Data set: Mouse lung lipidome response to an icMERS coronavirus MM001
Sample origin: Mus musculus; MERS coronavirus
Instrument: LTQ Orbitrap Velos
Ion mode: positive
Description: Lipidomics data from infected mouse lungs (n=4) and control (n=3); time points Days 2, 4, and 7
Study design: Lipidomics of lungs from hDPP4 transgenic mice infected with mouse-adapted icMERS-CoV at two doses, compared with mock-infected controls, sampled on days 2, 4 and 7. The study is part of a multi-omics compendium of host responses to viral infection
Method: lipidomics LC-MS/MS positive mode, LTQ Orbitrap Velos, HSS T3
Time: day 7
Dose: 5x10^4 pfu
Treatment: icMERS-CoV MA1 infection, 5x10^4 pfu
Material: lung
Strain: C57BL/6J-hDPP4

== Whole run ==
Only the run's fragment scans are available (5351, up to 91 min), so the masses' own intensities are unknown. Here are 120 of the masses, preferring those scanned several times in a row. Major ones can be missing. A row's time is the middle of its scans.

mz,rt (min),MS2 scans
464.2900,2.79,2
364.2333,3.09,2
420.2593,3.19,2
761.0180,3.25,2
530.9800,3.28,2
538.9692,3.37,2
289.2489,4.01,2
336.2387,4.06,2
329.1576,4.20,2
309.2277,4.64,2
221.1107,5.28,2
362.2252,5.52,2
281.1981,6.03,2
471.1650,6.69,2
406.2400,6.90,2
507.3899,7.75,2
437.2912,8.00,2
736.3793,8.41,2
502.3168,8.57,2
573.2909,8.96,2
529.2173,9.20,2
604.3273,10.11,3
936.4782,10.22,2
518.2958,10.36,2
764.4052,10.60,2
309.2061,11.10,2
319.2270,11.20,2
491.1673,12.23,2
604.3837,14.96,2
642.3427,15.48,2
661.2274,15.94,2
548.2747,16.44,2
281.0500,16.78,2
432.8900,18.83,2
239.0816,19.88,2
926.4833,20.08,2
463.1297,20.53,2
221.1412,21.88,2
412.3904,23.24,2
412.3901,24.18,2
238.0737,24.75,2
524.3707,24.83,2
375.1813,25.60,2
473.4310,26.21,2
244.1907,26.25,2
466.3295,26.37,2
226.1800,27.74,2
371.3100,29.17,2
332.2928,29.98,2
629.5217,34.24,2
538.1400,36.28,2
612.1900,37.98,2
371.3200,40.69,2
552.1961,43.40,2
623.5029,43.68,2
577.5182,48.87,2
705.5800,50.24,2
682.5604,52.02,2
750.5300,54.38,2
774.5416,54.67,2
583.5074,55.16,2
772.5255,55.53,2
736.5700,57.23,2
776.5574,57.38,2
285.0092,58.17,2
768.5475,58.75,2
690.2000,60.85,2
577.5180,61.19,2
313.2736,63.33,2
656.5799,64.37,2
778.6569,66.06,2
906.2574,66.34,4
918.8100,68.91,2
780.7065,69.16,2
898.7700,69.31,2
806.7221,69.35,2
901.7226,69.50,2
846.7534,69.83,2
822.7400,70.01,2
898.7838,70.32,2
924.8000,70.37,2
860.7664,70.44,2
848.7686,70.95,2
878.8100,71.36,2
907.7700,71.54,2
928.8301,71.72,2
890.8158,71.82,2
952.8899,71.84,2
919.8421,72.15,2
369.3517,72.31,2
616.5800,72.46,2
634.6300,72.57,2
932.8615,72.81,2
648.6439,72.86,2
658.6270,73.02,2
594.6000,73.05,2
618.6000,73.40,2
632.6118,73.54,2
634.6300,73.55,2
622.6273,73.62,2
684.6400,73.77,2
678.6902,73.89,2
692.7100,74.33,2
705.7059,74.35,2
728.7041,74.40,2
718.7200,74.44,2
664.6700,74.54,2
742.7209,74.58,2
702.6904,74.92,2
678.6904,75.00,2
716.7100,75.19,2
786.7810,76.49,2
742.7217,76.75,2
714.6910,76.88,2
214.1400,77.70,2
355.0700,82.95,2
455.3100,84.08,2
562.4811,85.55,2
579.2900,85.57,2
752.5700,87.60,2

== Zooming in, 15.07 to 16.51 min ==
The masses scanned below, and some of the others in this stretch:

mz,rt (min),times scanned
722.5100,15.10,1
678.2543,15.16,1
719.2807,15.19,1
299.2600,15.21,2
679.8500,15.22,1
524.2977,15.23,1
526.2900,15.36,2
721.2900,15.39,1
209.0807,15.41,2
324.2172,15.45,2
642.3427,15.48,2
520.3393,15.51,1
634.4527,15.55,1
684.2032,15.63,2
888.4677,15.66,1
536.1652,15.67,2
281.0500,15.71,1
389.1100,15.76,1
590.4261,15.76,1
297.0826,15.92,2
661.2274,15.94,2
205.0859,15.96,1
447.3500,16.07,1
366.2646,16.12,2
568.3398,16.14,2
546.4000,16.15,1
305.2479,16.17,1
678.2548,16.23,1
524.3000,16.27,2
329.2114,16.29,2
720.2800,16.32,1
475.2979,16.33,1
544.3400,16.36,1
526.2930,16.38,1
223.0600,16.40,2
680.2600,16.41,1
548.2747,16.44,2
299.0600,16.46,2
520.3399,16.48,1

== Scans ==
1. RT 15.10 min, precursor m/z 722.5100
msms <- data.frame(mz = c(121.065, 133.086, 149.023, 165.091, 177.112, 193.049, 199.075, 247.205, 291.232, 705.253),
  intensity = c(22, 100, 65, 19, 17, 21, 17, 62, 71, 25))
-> Tentatively CCCCCCCCCc1ccc(OCCOCCOCCOCCOCCOCCOCCOCCOCCOCCOCCO)cc1 or a related isomer (C37H68O12, [M+NH4]+).
Chance of each structure for C37H68O12 [M+NH4]+:
0.21 CCCCCCCCCc1ccc(OCCOCCOCCOCCOCCOCCOCCOCCOCCOCCOCCO)cc1
0.05 CCCCCCC(C)(C)c1ccc(OCCOCCOCCOCCOCCOCCOCCOCCOCCOCCOCCO)cc1
0.05 CCC(C)CCC(CC)c1ccc(OCCOCCOCCOCCOCCOCCOCCOCCOCCOCCOCCO)cc1
0.04 CCCCCC(C)(CC)c1ccc(OCCOCCOCCOCCOCCOCCOCCOCCOCCOCCOCCO)cc1
0.65 not listed
Peak assignments:
291.232 = C19H31O2+
247.205 = C17H27O+
199.075 = C13H11O2+
193.049 = C10H9O4+
177.112 = C8H17O4+
165.091 = C10H13O2+
149.023 = C8H5O3+
133.086 = C6H13O3+
121.065 = C8H9O+

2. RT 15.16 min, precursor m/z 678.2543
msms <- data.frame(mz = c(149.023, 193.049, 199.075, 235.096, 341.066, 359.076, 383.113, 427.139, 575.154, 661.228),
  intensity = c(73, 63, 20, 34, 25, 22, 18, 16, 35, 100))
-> C36H40NO12+; most likely C36H36O12 as [M+NH4]+. No structure assigned.
Chance of each structure for C36H36O12 [M+NH4]+:
0.06 CC1(C)COC(=O)c2ccc(cc2)C(=O)OCCOC(=O)c2ccc(cc2)C(=O)OCC(C)(C)COC(=O)c2ccc(cc2)C(=O)OC1 (in silico)
0.05 CC1(C)COC(=O)c2cccc(c2)C(=O)OCCOC(=O)c2cccc(c2)C(=O)OCC(C)(C)COC(=O)c2cccc(c2)C(=O)OC1 (in silico)
0.89 not listed
Peak assignments:
661.228 = C36H37O12+ loss of NH3
575.154 = C31H27O11+
427.139 = C23H23O8+
383.113 = C21H19O7+
359.076 = C18H15O8+
341.066 = C18H13O7+
235.096 = C13H15O4+
199.075 = C13H11O2+
193.049 = C10H9O4+
149.023 = C8H5O3+

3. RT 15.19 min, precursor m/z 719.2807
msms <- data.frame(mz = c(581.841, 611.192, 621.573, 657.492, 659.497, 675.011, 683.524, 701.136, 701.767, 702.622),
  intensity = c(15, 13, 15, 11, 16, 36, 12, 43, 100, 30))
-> Ion formula probably C38H43N2O12+. This ion alone may not settle the call. Some main peaks are unassigned, so the spectrum may be mixed.

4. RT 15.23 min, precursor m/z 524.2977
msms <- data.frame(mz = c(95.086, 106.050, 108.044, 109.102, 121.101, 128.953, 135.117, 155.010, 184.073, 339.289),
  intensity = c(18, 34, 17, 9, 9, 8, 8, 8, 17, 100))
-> [M+H]+ of LPS 18:1, C24H46NO9P.
Peak assignments:
339.289 = C21H39O3+
184.073 = C5H15NO4P+
155.010 = C3H8O5P+
135.117 = C10H15+
121.101 = C9H13+
109.102 = C8H13+
108.044 = C6H6NO+
106.050 = C3H8NO3+
95.086 = C7H11+

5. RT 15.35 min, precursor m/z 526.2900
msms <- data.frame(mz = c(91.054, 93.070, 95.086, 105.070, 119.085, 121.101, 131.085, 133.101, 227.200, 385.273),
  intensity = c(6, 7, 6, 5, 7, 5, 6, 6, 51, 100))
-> LPE 22:6, C27H44NO7P, [M+H]+; lysophosphatidylethanolamine by its class-specific fragments. The chain is known only by its carbons and double bonds.
Peak assignments:
385.273 = C25H37O3+
227.200 = C14H27O2+
133.101 = C10H13+
131.085 = C10H11+
121.101 = C9H13+
119.085 = C9H11+
105.070 = C8H9+
95.086 = C7H11+
93.070 = C7H9+
91.054 = C7H7+

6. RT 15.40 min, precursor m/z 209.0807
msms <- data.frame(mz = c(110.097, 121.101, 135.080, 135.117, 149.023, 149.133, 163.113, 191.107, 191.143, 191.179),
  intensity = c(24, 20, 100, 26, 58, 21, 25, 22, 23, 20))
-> C11H13O4+; most likely C11H12O4 as [M+H]+. No structure assigned.
Peak assignments:
149.023 = C8H5O3+ loss of C3H8O
135.080 = C9H11O+ loss of C2H2O3
121.101 = C9H13+ loss of C2O4

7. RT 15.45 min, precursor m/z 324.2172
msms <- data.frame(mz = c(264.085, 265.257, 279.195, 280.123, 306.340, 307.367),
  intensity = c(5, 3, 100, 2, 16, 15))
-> Ion formula probably C18H30NO4+.
Peak assignments:
279.195 = C17H27O3+ loss of CH3NO

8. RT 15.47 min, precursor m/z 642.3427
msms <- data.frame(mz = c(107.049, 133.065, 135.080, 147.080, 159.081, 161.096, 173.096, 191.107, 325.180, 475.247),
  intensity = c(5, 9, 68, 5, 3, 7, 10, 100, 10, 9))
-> Likely CC(C)(c1ccc(OCC(O)COc2ccc(C(C)(C)c3ccc(OCC4CO4)cc3)cc2)cc1)c1ccc(OCC2CO2)cc1 (C39H44O7, [M+NH4]+).
Chance of each structure for C39H44O7 [M+NH4]+:
0.70 CC(C)(c1ccc(OCC(O)COc2ccc(C(C)(C)c3ccc(OCC4CO4)cc3)cc2)cc1)c1ccc(OCC2CO2)cc1
0.30 not listed
Peak assignments:
475.247 = C30H35O5+
325.180 = C21H25O3+
191.107 = C12H15O2+ (*C(C)(C)c1ccc(OCC2CO2)cc1)
173.096 = C12H13O+
161.096 = C11H13O+
147.080 = C10H11O+
135.080 = C9H11O+
133.065 = C9H9O+
107.049 = C7H7O+

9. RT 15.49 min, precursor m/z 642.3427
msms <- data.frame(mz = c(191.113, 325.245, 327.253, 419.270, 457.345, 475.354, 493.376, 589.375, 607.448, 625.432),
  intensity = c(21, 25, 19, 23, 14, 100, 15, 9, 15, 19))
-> The ion is C39H48NO7+. A better scan would help confirm this.

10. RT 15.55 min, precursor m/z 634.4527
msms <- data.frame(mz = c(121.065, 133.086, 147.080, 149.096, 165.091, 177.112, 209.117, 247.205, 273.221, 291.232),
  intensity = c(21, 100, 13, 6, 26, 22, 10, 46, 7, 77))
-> [M+NH4]+ of C33H60O10: Nonoxynol-9, CCCCCCCCCc1ccc(OCCOCCOCCOCCOCCOCCOCCOCCOCCO)cc1, or an isomer much like it. Class: Phenol ethers.
Chance of each structure for C33H60O10 [M+NH4]+:
0.26 Nonoxynol-9, CCCCCCCCCc1ccc(OCCOCCOCCOCCOCCOCCOCCOCCOCCO)cc1
0.07 CCC(C)CCC(CC)c1ccc(OCCOCCOCCOCCOCCOCCOCCOCCOCCO)cc1
0.06 CCC(C)CC(C)(CC)c1ccc(OCCOCCOCCOCCOCCOCCOCCOCCOCCO)cc1
0.05 CCCCCCC(C)(C)c1ccc(OCCOCCOCCOCCOCCOCCOCCOCCOCCO)cc1
0.56 not listed
Peak assignments:
291.232 = C19H31O2+
273.221 = C19H29O+
247.205 = C17H27O+
209.117 = C12H17O3+
177.112 = C8H17O4+
165.091 = C10H13O2+
149.096 = C10H13O+
147.080 = C10H11O+
133.086 = C6H13O3+
121.065 = C8H9O+

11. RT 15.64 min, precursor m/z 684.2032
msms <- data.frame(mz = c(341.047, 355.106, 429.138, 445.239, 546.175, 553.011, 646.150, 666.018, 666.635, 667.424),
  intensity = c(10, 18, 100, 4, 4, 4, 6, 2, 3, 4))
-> Reads as siloxane background ion. A better scan would help confirm this.

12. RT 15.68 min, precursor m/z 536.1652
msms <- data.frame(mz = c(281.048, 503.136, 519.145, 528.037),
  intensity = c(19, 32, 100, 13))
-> Reads as siloxane background ion. A better scan would help confirm this.

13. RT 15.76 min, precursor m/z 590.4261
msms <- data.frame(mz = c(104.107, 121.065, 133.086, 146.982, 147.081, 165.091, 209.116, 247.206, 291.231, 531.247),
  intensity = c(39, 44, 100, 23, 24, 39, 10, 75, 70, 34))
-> The ion is C31H60NO9+. Class: Phenol ethers.
Peak assignments:
291.231 = C19H31O2+
247.206 = C17H27O+
165.091 = C10H13O2+
147.081 = C10H11O+
121.065 = C8H9O+

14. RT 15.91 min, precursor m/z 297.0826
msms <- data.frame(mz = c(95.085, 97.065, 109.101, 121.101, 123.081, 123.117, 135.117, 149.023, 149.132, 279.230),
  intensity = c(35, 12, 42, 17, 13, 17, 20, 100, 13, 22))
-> Small ions: 95.085 C7H11+.

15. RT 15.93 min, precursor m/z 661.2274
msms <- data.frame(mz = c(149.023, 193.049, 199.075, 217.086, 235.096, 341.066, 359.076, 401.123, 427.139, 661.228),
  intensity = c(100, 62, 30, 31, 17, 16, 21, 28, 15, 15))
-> Ion formula probably C36H37O12+.
Chance of each structure for C36H36O12 [M+H]+:
0.15 CC1(C)COC(=O)c2ccccc2C(=O)OCCOC(=O)c2ccccc2C(=O)OCC(C)(C)COC(=O)c2ccccc2C(=O)OC1 (in silico)
0.85 not listed
Peak assignments:
661.228 = precursor
427.139 = C23H23O8+
401.123 = C21H21O8+
359.076 = C18H15O8+
341.066 = C18H13O7+
235.096 = C13H15O4+
217.086 = C13H13O3+
199.075 = C13H11O2+
193.049 = C10H9O4+
149.023 = C8H5O3+

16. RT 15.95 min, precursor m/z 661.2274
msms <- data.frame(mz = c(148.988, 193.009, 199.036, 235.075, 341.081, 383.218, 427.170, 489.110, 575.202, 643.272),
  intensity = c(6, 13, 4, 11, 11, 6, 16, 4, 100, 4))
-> Ion formula probably C36H37O12+. A better scan would help confirm this.

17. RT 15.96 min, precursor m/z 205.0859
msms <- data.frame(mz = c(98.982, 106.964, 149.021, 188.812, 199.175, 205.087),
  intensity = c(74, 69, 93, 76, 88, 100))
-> Ion formula probably C12H13O3+.

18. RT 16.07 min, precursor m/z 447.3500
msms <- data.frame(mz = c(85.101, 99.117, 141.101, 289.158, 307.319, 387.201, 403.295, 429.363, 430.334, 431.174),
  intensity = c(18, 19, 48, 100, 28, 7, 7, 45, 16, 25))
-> Small ions: 99.117 C7H15+, 85.101 C6H13+.

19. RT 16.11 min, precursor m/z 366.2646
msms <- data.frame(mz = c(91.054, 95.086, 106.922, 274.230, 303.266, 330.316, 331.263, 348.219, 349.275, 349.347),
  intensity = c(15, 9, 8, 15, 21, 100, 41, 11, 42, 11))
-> Small ions: 95.086 C7H11+, 91.054 C7H7+.

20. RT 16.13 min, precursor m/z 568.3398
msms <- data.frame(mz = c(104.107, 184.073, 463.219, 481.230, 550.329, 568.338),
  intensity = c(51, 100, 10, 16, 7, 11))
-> Lipid: LPC 22:6 (C30H50NO7P, [M+H]+). The chain is known only by its carbons and double bonds.
Peak assignments:
568.338 = precursor
550.329 = C30H49NO6P+ loss of H2O
184.073 = C5H15NO4P+
104.107 = C5H14NO+

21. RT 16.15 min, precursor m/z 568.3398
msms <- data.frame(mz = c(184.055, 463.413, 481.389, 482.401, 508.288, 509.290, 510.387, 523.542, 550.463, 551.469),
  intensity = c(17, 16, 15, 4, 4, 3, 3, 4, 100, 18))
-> The ion is C30H51NO7P+. A better scan would help confirm this. Some main peaks are unassigned, so the spectrum may be mixed.

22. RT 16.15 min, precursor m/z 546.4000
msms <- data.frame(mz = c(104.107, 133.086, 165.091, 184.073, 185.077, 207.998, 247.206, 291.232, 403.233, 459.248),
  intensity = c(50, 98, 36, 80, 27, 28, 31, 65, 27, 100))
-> Small ions: 104.107 C5H14NO+.

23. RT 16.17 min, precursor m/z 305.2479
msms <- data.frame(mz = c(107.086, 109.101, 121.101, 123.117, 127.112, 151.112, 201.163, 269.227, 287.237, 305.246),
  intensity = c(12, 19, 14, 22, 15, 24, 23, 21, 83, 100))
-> C20H33O2+; most likely C20H32O2 as [M+H]+. No structure assigned.
Peak assignments:
305.246 = precursor
287.237 = C20H31O+ loss of H2O
269.227 = C20H29+ loss of 2 H2O
201.163 = C15H21+
151.112 = C10H15O+
127.112 = C8H15O+
123.117 = C9H15+
121.101 = C9H13+
109.101 = C8H13+
107.086 = C8H11+

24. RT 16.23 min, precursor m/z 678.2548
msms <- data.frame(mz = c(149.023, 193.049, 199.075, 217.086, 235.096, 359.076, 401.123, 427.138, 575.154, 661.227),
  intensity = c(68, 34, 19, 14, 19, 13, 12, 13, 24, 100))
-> C36H40NO12+; most likely C36H36O12 as [M+NH4]+. No structure assigned.
Chance of each structure for C36H36O12 [M+NH4]+:
0.06 CC1(C)COC(=O)c2ccc(cc2)C(=O)OCCOC(=O)c2ccc(cc2)C(=O)OCC(C)(C)COC(=O)c2ccc(cc2)C(=O)OC1 (in silico)
0.05 CC1(C)COC(=O)c2cccc(c2)C(=O)OCCOC(=O)c2cccc(c2)C(=O)OCC(C)(C)COC(=O)c2cccc(c2)C(=O)OC1 (in silico)
0.89 not listed
Peak assignments:
661.227 = C36H37O12+ loss of NH3
575.154 = C31H27O11+
427.138 = C23H23O8+
401.123 = C21H21O8+
359.076 = C18H15O8+
235.096 = C13H15O4+
217.086 = C13H13O3+
199.075 = C13H11O2+
193.049 = C10H9O4+
149.023 = C8H5O3+

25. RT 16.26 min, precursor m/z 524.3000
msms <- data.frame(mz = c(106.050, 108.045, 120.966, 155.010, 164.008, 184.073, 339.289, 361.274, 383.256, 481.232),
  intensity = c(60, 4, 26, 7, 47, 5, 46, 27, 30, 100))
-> The ion is C24H47NO9P+.

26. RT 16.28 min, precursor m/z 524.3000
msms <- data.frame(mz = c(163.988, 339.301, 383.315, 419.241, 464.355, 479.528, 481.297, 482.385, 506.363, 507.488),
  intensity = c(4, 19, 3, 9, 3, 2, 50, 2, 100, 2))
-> The ion is C24H47NO9P+. A better scan would help confirm this. Some main peaks are unassigned, so the spectrum may be mixed.

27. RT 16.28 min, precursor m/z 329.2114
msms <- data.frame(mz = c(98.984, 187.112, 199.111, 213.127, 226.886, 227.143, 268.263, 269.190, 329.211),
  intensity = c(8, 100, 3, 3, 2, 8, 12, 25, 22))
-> C21H29O3+; most likely C21H28O3 as [M+H]+. No structure assigned. Class: Prenol lipids.
Chance of each structure for C21H28O3 [M+H]+:
0.49 methyl 7-oxodehydroabietate, COC(=O)C1(C)CCCC2(C)c3ccc(C(C)C)cc3C(=O)CC12
0.14 COC(=O)C1(C)CCCC2(C)c3cc(O)c(C(C)C)cc3C=CC12
0.06 C=C(C)c1cc(O)cc2c1CCC1C(C)(C(=O)OC)CCCC21C
0.31 not listed
Peak assignments:
329.211 = precursor
269.190 = C19H25O+ loss of C2H4O2
227.143 = C16H19O+
187.112 = C13H15O+

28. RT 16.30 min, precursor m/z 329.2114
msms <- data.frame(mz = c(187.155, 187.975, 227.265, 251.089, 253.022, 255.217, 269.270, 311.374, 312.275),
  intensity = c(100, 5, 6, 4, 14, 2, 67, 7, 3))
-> The ion is C21H29O3+. A better scan would help confirm this. Some main peaks are unassigned, so the spectrum may be mixed.

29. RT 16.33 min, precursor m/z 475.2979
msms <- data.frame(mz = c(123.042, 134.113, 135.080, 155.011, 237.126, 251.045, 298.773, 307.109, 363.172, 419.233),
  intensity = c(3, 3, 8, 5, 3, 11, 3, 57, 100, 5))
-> C28H44O4P+; most likely C28H43O4P as [M+H]+. No structure assigned. Class: Organic phosphoric acids and derivatives.
Chance of each structure for C28H43O4P [M+H]+:
0.35 bis(2,4-ditert-butylphenyl) hydrogen phosphate, CC(C)(C)c1ccc(OP(=O)(O)Oc2ccc(C(C)(C)C)cc2C(C)(C)C)c(C(C)(C)C)c1
0.65 not listed
Peak assignments:
419.233 = C24H36O4P+ loss of C4H8
363.172 = C20H28O4P+
307.109 = C16H20O4P+
251.045 = C12H12O4P+
135.080 = C9H11O+

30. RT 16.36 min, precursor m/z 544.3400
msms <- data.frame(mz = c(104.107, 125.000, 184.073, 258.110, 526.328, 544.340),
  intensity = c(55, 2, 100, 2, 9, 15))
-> Level 3: LPC 20:4 | C28H50NO7P | [M+H]+.
Peak assignments:
544.340 = precursor
526.328 = C28H49NO6P+ loss of H2O
184.073 = C5H15NO4P+
104.107 = C5H14NO+

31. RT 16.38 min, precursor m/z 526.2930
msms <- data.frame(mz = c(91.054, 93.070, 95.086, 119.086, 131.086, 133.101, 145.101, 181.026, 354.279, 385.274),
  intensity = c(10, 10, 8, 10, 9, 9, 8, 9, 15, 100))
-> lysophosphatidylethanolamine; LPE 22:6; C27H44NO7P; [M+H]+.
Peak assignments:
385.274 = C25H37O3+
354.279 = C24H36NO+
181.026 = C5H10O5P+
145.101 = C11H13+
133.101 = C10H13+
131.086 = C10H11+
119.086 = C9H11+
95.086 = C7H11+
93.070 = C7H9+
91.054 = C7H7+

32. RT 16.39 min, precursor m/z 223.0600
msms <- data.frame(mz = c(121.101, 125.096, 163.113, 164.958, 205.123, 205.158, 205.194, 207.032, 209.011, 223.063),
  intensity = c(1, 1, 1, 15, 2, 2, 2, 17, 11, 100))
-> Probably not a sample metabolite as such: magnesium adduct ion, MgC5H15N2O4S+.

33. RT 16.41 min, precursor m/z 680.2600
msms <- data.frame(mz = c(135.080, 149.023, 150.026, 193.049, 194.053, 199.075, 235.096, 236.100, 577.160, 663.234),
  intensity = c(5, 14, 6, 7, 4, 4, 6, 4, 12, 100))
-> Precursor loses NH3 to 663.234. Formula candidates: C38H38N3O9+, score 0.32.

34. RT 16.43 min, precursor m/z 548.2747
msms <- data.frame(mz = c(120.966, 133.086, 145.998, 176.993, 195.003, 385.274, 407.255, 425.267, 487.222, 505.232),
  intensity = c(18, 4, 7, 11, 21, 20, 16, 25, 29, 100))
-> Comes out with scan 31, and together they fit one molecule, C27H44NO7P, as [M+H]+ there and [M+Na]+ here. Probably LPE 22:6, C27H44NO7P, as [M+Na]+.
Peak assignments:
505.232 = C25H39NaO7P+ loss of C2H5N
487.222 = C25H37NaO6P+ loss of C2H7NO
407.255 = C25H36NaO3+
195.003 = C3H9NaO6P+
176.993 = C3H7NaO5P+
145.998 = C2H6NNaO3P+

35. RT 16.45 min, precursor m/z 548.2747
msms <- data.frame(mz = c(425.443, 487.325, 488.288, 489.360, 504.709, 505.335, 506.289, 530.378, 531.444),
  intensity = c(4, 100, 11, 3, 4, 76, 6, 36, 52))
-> Comes out with scan 31, and the two masses fit one molecule, C27H44NO7P, as [M+H]+ there and [M+Na]+ here. That would make the ion C27H44NNaO7P+.

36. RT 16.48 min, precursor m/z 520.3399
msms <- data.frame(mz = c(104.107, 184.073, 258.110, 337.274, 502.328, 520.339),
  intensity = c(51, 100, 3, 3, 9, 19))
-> Level 3: LPC 18:2 | C26H50NO7P | [M+H]+.
Peak assignments:
520.339 = precursor
502.328 = C26H49NO6P+ loss of H2O
184.073 = C5H15NO4P+
104.107 = C5H14NO+

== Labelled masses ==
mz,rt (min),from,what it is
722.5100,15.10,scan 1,"tentatively CCCCCCCCCc1ccc(OCCOCCOCCOCCOCCOCCOCCOCCOCCOCCOCCO)cc1 or an isomer, C37H68O12 [M+NH4]+, usually a lab contaminant"
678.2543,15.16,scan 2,probably C36H36O12 [M+NH4]+
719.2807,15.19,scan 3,tentatively C38H43N2O12+ (the spectrum may be mixed)
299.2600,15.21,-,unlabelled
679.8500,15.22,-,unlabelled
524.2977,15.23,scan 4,"LPS 18:1, C24H46NO9P [M+H]+"
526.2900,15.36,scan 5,"LPE 22:6, C27H44NO7P [M+H]+"
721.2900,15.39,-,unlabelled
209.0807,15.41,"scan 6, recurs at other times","probably C11H12O4 [M+H]+ (perhaps background, or a peak's tail)"
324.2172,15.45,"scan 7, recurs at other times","tentatively C18H30NO4+ (perhaps background, or a peak's tail)"
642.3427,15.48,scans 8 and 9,"likely CC(C)(c1ccc(OCC(O)COc2ccc(C(C)(C)c3ccc(OCC4CO4)cc3)cc2)cc1)c1ccc(OCC2CO2)cc1, C39H44O7 [M+NH4]+, usually a lab contaminant"
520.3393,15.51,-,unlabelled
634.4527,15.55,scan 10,"Nonoxynol-9 or an isomer, C33H60O10 [M+NH4]+, usually a lab contaminant"
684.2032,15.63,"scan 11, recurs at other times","probably a siloxane background ion (perhaps background, or a peak's tail)"
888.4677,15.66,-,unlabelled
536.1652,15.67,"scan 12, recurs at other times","probably a siloxane background ion (perhaps background, or a peak's tail)"
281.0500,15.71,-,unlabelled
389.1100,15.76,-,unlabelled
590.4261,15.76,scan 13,C31H60NO9+
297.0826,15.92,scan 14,unlabelled
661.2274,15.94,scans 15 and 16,tentatively C36H37O12+
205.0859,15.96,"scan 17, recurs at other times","tentatively C12H13O3+ (perhaps background, or a peak's tail)"
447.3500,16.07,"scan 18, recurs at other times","unlabelled (perhaps background, or a peak's tail)"
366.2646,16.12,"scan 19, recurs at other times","unlabelled (perhaps background, or a peak's tail)"
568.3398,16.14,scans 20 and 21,"LPC 22:6, C30H50NO7P [M+H]+"
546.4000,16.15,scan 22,unlabelled
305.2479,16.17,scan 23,probably C20H32O2 [M+H]+
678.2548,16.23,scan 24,probably C36H36O12 [M+NH4]+
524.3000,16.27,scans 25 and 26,probably C24H47NO9P+
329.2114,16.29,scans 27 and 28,probably C21H28O3 [M+H]+
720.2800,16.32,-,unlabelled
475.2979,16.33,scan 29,probably C28H43O4P [M+H]+
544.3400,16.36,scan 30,"LPC 20:4, C28H50NO7P [M+H]+"
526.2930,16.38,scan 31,"LPE 22:6, C27H44NO7P [M+H]+"
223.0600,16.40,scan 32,probably a magnesium adduct ion
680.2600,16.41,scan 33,unlabelled
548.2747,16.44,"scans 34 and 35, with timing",probably [M+Na]+ of the molecule that gives 526.2930 (LPE 22:6)
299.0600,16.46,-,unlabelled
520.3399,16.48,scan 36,"LPC 18:2, C26H50NO7P [M+H]+"

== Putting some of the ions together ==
- At 16.38 min, 2 masses probably come from one molecule, LPE 22:6 (C27H44NO7P): 526.2930 [M+H]+ and 548.2747 [M+Na]+.